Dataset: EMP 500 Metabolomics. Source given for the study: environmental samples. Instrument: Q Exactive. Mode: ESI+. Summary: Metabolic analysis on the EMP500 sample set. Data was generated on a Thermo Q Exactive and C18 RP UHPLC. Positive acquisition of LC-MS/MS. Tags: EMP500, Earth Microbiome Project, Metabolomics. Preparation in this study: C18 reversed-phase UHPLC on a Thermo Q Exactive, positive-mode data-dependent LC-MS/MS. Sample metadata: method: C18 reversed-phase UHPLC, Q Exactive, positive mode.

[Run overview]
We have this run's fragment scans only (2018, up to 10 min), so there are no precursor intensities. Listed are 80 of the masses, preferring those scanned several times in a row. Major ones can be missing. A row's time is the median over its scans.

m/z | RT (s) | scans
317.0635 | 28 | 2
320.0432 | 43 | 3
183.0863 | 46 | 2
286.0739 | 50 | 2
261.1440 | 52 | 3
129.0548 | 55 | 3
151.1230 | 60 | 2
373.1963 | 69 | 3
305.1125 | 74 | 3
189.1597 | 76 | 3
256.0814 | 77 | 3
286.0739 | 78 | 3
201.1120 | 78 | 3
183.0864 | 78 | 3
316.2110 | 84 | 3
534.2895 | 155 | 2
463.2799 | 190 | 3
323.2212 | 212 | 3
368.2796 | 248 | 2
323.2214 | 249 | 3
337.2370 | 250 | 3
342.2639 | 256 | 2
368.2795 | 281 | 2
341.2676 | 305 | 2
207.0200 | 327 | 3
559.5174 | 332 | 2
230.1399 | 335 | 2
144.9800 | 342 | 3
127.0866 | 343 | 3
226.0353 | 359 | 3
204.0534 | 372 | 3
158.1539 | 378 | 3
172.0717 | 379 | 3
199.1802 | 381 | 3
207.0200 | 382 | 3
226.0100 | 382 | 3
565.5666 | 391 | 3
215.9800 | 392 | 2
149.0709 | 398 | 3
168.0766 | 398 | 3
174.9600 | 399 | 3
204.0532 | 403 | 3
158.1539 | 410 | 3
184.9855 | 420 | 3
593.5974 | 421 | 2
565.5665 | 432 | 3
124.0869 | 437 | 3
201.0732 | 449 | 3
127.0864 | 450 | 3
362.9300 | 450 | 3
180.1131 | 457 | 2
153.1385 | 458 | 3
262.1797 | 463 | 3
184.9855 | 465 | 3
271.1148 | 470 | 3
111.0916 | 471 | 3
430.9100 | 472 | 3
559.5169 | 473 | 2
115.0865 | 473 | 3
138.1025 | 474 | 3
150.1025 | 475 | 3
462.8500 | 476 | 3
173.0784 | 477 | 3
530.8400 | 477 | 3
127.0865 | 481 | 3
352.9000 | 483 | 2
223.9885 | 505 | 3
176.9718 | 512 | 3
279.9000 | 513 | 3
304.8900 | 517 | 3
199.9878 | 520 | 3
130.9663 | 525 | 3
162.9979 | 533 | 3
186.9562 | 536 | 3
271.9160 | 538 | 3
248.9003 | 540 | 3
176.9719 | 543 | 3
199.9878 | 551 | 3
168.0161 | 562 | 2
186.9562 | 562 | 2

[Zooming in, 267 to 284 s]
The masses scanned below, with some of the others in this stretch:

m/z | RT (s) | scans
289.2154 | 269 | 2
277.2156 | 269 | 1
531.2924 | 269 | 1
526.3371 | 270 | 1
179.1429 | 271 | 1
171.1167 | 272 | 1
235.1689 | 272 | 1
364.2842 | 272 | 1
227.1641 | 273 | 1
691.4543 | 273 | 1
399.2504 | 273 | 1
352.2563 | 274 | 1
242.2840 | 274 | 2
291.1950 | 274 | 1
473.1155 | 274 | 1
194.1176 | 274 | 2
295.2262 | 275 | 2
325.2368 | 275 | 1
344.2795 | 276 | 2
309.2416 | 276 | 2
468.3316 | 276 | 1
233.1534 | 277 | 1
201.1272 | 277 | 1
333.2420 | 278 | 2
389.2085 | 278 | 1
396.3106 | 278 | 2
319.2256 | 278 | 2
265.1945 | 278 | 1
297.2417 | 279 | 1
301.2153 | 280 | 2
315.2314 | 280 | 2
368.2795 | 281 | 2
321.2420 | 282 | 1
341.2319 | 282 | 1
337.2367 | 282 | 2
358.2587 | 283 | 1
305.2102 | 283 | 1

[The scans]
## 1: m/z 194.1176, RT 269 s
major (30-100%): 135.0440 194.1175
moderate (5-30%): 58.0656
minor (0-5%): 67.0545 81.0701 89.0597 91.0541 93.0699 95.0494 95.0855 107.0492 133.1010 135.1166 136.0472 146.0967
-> C11H16NO2+; most likely C11H16NO2 as [M]+. No structure assigned.
Possible structures for C11H16NO2 [M]+ (probability):
(4-carboxyphenyl)methyl-trimethylazanium, C[N+](C)(C)Cc1ccc(C(=O)O)cc1: 0.57
(3-carboxyphenyl)methyl-trimethylazanium, C[N+](C)(C)Cc1cccc(C(=O)O)c1: 0.06
other: 0.37
Fragment ions:
58.0656: C3H8N+
107.0492: C7H7O+ loss of C4H9NO
135.0440: C8H7O2+ loss of C3H9N
194.1175: C11H16NO2+ (precursor)

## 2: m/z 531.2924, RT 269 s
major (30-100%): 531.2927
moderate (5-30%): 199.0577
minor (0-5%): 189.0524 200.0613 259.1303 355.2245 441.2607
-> C28H44NaO8+; most likely C28H44O8 as [M+Na]+. No structure assigned.
Fragment ions:
189.0524: C9H10NaO3+
199.0577: C7H12NaO5+
355.2245: C21H32NaO3+
441.2607: C25H38NaO5+ loss of C3H6O3
531.2927: C28H44NaO8+ (precursor)

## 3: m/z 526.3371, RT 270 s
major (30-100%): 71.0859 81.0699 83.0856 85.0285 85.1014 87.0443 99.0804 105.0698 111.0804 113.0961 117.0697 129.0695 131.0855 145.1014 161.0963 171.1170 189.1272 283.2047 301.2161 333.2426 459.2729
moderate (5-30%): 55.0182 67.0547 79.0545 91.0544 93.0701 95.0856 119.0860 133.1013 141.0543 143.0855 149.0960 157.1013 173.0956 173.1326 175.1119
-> Appears at about the same time as scan 2, and together they fit one molecule, C28H44O8, as [M+Na]+ there and [M+NH4]+ here. That would make the ion C28H48NO8+.
Fragment ions:
55.0182: C3H3O+
67.0547: C5H7+
71.0859: C5H11+
79.0545: C6H7+
81.0699: C6H9+
83.0856: C6H11+
85.0285: C4H5O2+
85.1014: C6H13+
87.0443: C4H7O2+
91.0544: C7H7+
93.0701: C7H9+
95.0856: C7H11+
99.0804: C6H11O+
105.0698: C8H9+
111.0804: C7H11O+
113.0961: C7H13O+
117.0697: C9H9+
119.0860: C9H11+
129.0695: C10H9+
131.0855: C10H11+
133.1013: C10H13+
141.0543: C7H9O3+
143.0855: C11H11+
145.1014: C11H13+
149.0960: C10H13O+
157.1013: C12H13+
161.0963: C11H13O+
171.1170: C13H15+
173.0956: C12H13O+
173.1326: C13H17+
175.1119: C12H15O+
189.1272: C13H17O+
283.2047: C20H27O+
301.2161: C20H29O2+
333.2426: C21H33O3+
459.2729: C27H39O6+

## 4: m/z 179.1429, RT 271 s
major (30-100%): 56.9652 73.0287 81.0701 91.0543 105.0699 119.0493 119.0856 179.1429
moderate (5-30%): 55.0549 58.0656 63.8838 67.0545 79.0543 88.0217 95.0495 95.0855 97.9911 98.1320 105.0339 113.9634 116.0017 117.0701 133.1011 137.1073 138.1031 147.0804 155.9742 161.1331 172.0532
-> Composition C12H19O+; not identified further.

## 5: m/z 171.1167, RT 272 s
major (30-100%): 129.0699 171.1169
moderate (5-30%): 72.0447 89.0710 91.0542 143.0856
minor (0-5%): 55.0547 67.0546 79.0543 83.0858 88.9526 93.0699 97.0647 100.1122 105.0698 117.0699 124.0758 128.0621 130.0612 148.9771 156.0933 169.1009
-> Composition C13H15+; not identified further.
Fragment ions:
55.0547: C4H7+
67.0546: C5H7+
79.0543: C6H7+ loss of C7H8
83.0858: C6H11+ loss of C7H4
91.0542: C7H7+ loss of C6H8
93.0699: C7H9+ loss of C6H6
105.0698: C8H9+ loss of C5H6
117.0699: C9H9+ loss of C4H6
129.0699: C10H9+ loss of C3H6
143.0856: C11H11+ loss of C2H4
171.1169: C13H15+ (precursor)

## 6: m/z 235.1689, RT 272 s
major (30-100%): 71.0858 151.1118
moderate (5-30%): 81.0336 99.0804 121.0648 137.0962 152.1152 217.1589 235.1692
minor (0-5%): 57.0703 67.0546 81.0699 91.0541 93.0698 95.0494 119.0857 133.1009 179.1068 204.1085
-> Composition C15H23O2+; not identified further.
Fragment ions:
71.0858: C5H11+
81.0336: C5H5O+
99.0804: C6H11O+
119.0857: C9H11+
121.0648: C8H9O+
137.0962: C9H13O+ loss of C6H10O
151.1118: C10H15O+ loss of C5H8O
217.1589: C15H21O+ loss of H2O
235.1692: C15H23O2+ (precursor)

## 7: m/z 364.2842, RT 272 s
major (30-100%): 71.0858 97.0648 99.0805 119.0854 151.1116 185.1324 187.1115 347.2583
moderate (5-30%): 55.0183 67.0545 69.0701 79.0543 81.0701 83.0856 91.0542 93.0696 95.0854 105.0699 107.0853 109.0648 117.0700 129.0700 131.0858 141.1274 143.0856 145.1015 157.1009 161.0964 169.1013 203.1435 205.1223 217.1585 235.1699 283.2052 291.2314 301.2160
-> Composition C22H38NO3+; not identified further.
Fragment ions:
55.0183: C3H3O+
67.0545: C5H7+
69.0701: C5H9+
71.0858: C5H11+
79.0543: C6H7+
81.0701: C6H9+
83.0856: C6H11+
91.0542: C7H7+
93.0696: C7H9+
95.0854: C7H11+
97.0648: C6H9O+
99.0805: C6H11O+
105.0699: C8H9+
107.0853: C8H11+
109.0648: C7H9O+
117.0700: C9H9+
119.0854: C9H11+
129.0700: C10H9+
131.0858: C10H11+
141.1274: C9H17O+
143.0856: C11H11+
145.1015: C11H13+
151.1116: C10H15O+
157.1009: C12H13+
161.0964: C11H13O+
169.1013: C13H13+
185.1324: C14H17+
187.1115: C13H15O+
203.1435: C14H19O+
205.1223: C13H17O2+
217.1585: C15H21O+
235.1699: C15H23O2+
283.2052: C20H27O+
291.2314: C19H31O2+ loss of C3H7NO
301.2160: C20H29O2+
347.2583: C22H35O3+ loss of NH3

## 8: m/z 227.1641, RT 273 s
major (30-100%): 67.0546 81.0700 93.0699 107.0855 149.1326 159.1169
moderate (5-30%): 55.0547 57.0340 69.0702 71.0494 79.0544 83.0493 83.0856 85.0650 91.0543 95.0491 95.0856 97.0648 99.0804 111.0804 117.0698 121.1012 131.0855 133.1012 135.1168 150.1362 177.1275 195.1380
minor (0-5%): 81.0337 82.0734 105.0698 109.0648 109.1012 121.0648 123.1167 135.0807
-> C13H23O3+; most likely C13H22O3 as [M+H]+. No structure assigned.
Fragment ions:
55.0547: C4H7+
57.0340: C3H5O+
67.0546: C5H7+
69.0702: C5H9+
71.0494: C4H7O+
79.0544: C6H7+
81.0700: C6H9+
83.0493: C5H7O+
83.0856: C6H11+
85.0650: C5H9O+
91.0543: C7H7+
93.0699: C7H9+
95.0491: C6H7O+
95.0856: C7H11+
97.0648: C6H9O+
99.0804: C6H11O+
105.0698: C8H9+
107.0855: C8H11+
109.1012: C8H13+
111.0804: C7H11O+
117.0698: C9H9+
121.1012: C9H13+
131.0855: C10H11+
133.1012: C10H13+
135.1168: C10H15+ loss of C3H8O3
149.1326: C11H17+ loss of C2H6O3
159.1169: C12H15+
177.1275: C12H17O+
195.1380: C12H19O2+ loss of CH4O

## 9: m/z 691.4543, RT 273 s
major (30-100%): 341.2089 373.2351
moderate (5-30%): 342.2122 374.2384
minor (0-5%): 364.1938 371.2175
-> Tentative formulas, best first: C36H68O10P+, score 0.39. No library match.

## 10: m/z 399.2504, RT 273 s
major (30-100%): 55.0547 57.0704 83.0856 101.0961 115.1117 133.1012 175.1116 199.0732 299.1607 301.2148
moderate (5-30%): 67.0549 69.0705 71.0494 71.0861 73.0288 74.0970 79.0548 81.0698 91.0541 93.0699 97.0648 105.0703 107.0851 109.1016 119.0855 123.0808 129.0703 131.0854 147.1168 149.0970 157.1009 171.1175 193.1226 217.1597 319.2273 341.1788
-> [M+H]+ of C18H39O7P; best candidate, uncertain: Tri(butoxyethyl)phosphate, CCCCOCCOP(=O)(OCCOCCCC)OCCOCCCC. This scan alone may not settle the call.
Possible structures for C18H39O7P [M+H]+ (probability):
Tri(butoxyethyl)phosphate, CCCCOCCOP(=O)(OCCOCCCC)OCCOCCCC: 0.64
tris[2-(2-methylpropoxy)ethyl] phosphate, CC(C)COCCOP(=O)(OCCOCC(C)C)OCCOCC(C)C: 0.03
tris(2-butan-2-yloxyethyl) phosphate, CCC(C)OCCOP(=O)(OCCOC(C)CC)OCCOC(C)CC: 0.03
other: 0.30
Fragment ions:
55.0547: C4H7+
57.0704: C4H9+
67.0549: C5H7+
69.0705: C5H9+
71.0494: C4H7O+
71.0861: C5H11+
73.0288: C3H5O2+
79.0548: C6H7+
81.0698: C6H9+
83.0856: C6H11+
91.0541: C7H7+
93.0699: C7H9+
97.0648: C6H9O+
101.0961: C6H13O+
105.0703: C8H9+
107.0851: C8H11+
109.1016: C8H13+
115.1117: C7H15O+
119.0855: C9H11+
123.0808: C8H11O+
129.0703: C10H9+
131.0854: C10H11+
133.1012: C10H13+
147.1168: C11H15+
149.0970: C10H13O+
157.1009: C12H13+
171.1175: C13H15+
175.1116: C12H15O+
193.1226: C12H17O2+
199.0732: C6H16O5P+
217.1597: C15H21O+
299.1607: C12H28O6P+

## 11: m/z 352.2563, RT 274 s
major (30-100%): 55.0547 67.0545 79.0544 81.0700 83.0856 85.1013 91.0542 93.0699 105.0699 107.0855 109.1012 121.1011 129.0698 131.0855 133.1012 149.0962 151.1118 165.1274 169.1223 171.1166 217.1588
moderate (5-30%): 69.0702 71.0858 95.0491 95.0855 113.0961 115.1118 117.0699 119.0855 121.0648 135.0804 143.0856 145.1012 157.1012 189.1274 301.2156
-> Best ion formula, uncertain: C21H35O4+. The selected precursor is its M+1 isotope peak.

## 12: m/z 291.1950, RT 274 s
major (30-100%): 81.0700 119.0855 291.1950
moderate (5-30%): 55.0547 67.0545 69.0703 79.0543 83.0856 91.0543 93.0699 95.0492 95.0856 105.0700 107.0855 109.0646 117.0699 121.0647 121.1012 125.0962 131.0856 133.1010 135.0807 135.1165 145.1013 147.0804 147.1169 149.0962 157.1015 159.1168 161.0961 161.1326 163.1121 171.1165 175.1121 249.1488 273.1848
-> Composition C18H27O3+; not identified further.
Fragment ions:
55.0547: C4H7+
67.0545: C5H7+
69.0703: C5H9+
79.0543: C6H7+
81.0700: C6H9+
83.0856: C6H11+
91.0543: C7H7+
93.0699: C7H9+
95.0492: C6H7O+
95.0856: C7H11+
105.0700: C8H9+
107.0855: C8H11+
109.0646: C7H9O+
117.0699: C9H9+
119.0855: C9H11+
121.0647: C8H9O+
121.1012: C9H13+
125.0962: C8H13O+
131.0856: C10H11+
133.1010: C10H13+
135.0807: C9H11O+
135.1165: C10H15+
145.1013: C11H13+
147.0804: C10H11O+
147.1169: C11H15+
149.0962: C10H13O+
157.1015: C12H13+
159.1168: C12H15+
161.0961: C11H13O+
161.1326: C12H17+
163.1121: C11H15O+
171.1165: C13H15+
175.1121: C12H15O+
249.1488: C15H21O3+ loss of C3H6
273.1848: C18H25O2+ loss of H2O
291.1950: C18H27O3+ (precursor)

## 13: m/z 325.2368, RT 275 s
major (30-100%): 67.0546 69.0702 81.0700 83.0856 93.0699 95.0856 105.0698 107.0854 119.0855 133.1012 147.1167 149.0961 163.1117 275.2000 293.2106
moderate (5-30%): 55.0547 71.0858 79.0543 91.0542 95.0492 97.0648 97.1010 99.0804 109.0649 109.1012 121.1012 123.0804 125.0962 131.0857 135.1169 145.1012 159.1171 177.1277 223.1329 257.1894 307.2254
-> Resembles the [M+H-H2O]+ spectrum of FA 18:2;O3 (m/z 311.2217); the precursor differs by +CH2. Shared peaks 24, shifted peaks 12. Ion formula C19H33O4+. Reads as one more CH2 (methylated form or homolog). The formula is firmer than the structure.
Fragment ions:
55.0547: C4H7+
67.0546: C5H7+
69.0702: C5H9+
79.0543: C6H7+
81.0700: C6H9+
83.0856: C6H11+
91.0542: C7H7+
93.0699: C7H9+
95.0492: C6H7O+
95.0856: C7H11+
97.0648: C6H9O+
97.1010: C7H13+
105.0698: C8H9+
107.0854: C8H11+
109.0649: C7H9O+
109.1012: C8H13+
119.0855: C9H11+
121.1012: C9H13+
123.0804: C8H11O+
125.0962: C8H13O+
131.0857: C10H11+
133.1012: C10H13+
135.1169: C10H15+
145.1012: C11H13+
147.1167: C11H15+
149.0961: C10H13O+
159.1171: C12H15+
163.1117: C11H15O+
177.1277: C12H17O+
257.1894: C18H25O+
275.2000: C18H27O2+
293.2106: C18H29O3+ loss of CH4O
307.2254: C19H31O3+ loss of H2O

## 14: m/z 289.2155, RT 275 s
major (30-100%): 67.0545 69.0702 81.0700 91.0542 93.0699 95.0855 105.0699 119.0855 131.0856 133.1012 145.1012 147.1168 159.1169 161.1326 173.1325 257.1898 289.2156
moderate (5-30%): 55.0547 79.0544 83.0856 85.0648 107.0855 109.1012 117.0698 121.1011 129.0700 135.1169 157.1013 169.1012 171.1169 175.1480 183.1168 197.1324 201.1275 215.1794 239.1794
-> Composition C19H29O2+; not identified further.
Fragment ions:
55.0547: C4H7+
67.0545: C5H7+
69.0702: C5H9+
79.0544: C6H7+
81.0700: C6H9+
83.0856: C6H11+
85.0648: C5H9O+
91.0542: C7H7+
93.0699: C7H9+
95.0855: C7H11+
105.0699: C8H9+
107.0855: C8H11+
109.1012: C8H13+
117.0698: C9H9+
119.0855: C9H11+
121.1011: C9H13+
129.0700: C10H9+
131.0856: C10H11+
133.1012: C10H13+
135.1169: C10H15+
145.1012: C11H13+
147.1168: C11H15+
157.1013: C12H13+
159.1169: C12H15+
161.1326: C12H17+
171.1169: C13H15+
173.1325: C13H17+
175.1480: C13H19+
201.1275: C14H17O+ loss of C5H12O
215.1794: C16H23+ loss of C3H6O2
239.1794: C18H23+
257.1898: C18H25O+ loss of CH4O
289.2156: C19H29O2+ (precursor)

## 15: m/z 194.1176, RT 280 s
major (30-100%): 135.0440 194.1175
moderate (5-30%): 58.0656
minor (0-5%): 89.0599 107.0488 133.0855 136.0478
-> C11H16NO2+; most likely C11H16NO2 as [M]+. No structure assigned.
Possible structures for C11H16NO2 [M]+ (probability):
(4-carboxyphenyl)methyl-trimethylazanium, C[N+](C)(C)Cc1ccc(C(=O)O)cc1: 0.57
(3-carboxyphenyl)methyl-trimethylazanium, C[N+](C)(C)Cc1cccc(C(=O)O)c1: 0.06
other: 0.37
Fragment ions:
58.0656: C3H8N+
107.0488: C7H7O+ loss of C4H9NO
135.0440: C8H7O2+ loss of C3H9N
194.1175: C11H16NO2+ (precursor)

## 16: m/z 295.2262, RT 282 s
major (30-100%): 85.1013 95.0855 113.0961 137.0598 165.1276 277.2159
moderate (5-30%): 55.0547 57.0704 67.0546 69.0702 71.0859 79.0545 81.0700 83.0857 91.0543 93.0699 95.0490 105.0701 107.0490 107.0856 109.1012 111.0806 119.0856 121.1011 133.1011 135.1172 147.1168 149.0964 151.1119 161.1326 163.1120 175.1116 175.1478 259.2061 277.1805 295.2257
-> Composition C18H31O3+; not identified further.
Possible structures for C18H30O3 [M+H]+ (probability):
8-(5-hexylfuran-2-yl)octanoic acid, CCCCCCc1ccc(CCCCCCCC(=O)O)o1: 0.23
other: 0.77
Fragment ions:
55.0547: C4H7+
57.0704: C4H9+
67.0546: C5H7+
69.0702: C5H9+
71.0859: C5H11+
79.0545: C6H7+
81.0700: C6H9+
83.0857: C6H11+
85.1013: C6H13+
91.0543: C7H7+
93.0699: C7H9+
95.0490: C6H7O+
95.0855: C7H11+
105.0701: C8H9+
107.0490: C7H7O+
107.0856: C8H11+
109.1012: C8H13+
111.0806: C7H11O+
113.0961: C7H13O+
119.0856: C9H11+
121.1011: C9H13+
133.1011: C10H13+
135.1172: C10H15+
137.0598: C8H9O2+
147.1168: C11H15+
149.0964: C10H13O+
151.1119: C10H15O+
161.1326: C12H17+
163.1120: C11H15O+
165.1276: C11H17O+
175.1478: C13H19+
259.2061: C18H27O+ loss of 2 H2O
277.2159: C18H29O2+ loss of H2O
295.2257: C18H31O3+ (precursor)

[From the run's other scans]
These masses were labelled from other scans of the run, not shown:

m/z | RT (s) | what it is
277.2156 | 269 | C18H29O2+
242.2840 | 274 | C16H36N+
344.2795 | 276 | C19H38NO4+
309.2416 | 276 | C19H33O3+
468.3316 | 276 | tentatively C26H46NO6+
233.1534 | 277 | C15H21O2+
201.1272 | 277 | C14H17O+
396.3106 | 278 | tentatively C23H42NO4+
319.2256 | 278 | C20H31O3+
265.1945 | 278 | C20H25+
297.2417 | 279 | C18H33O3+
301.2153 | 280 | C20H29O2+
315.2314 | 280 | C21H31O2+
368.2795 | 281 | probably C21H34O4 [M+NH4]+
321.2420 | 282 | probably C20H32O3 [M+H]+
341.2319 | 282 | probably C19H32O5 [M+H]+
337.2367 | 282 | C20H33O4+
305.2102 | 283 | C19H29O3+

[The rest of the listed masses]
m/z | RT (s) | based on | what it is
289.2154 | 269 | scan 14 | C19H29O2+
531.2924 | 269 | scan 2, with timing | probably [M+Na]+ of the molecule that gives 526.3371 (C28H44O8)
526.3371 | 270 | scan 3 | probably C28H44O8 [M+NH4]+
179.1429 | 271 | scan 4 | probably C12H19O+
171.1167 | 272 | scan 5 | C13H15+
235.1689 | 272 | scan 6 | C15H23O2+
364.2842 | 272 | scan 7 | C22H38NO3+
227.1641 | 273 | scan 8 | probably C13H22O3 [M+H]+
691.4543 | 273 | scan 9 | no label
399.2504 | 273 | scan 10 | tentatively Tri(butoxyethyl)phosphate, C18H39O7P [M+H]+, usually a lab contaminant
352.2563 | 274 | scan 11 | perhaps an isotope peak of C21H35O4+
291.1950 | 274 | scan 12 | C18H27O3+
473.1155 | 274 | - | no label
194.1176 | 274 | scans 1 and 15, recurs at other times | probably C11H16NO2 [M]+ (perhaps background, or a peak's tail)
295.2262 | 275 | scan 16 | C18H31O3+
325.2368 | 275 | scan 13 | C19H33O4+
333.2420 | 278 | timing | probably [M+H-H2O]+ of the molecule that gives 368.2795 (C21H34O4)
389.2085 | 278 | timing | probably [M+K]+ of the molecule that gives 368.2795 (C21H34O4)
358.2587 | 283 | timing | probably [M+NH4]+ of the molecule that gives 341.2319 (C19H32O5)

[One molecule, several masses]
- At 270 s, 2 masses probably come from one molecule, C28H44O8: 526.3371 [M+NH4]+ and 531.2924 [M+Na]+.
- At 281 s, 3 masses probably come from one molecule, C21H34O4: 368.2795 [M+NH4]+, 389.2085 [M+K]+ and 333.2420 [M+H-H2O]+.
- At 282 s, 2 masses probably come from one molecule, C19H32O5: 341.2319 [M+H]+ and 358.2587 [M+NH4]+.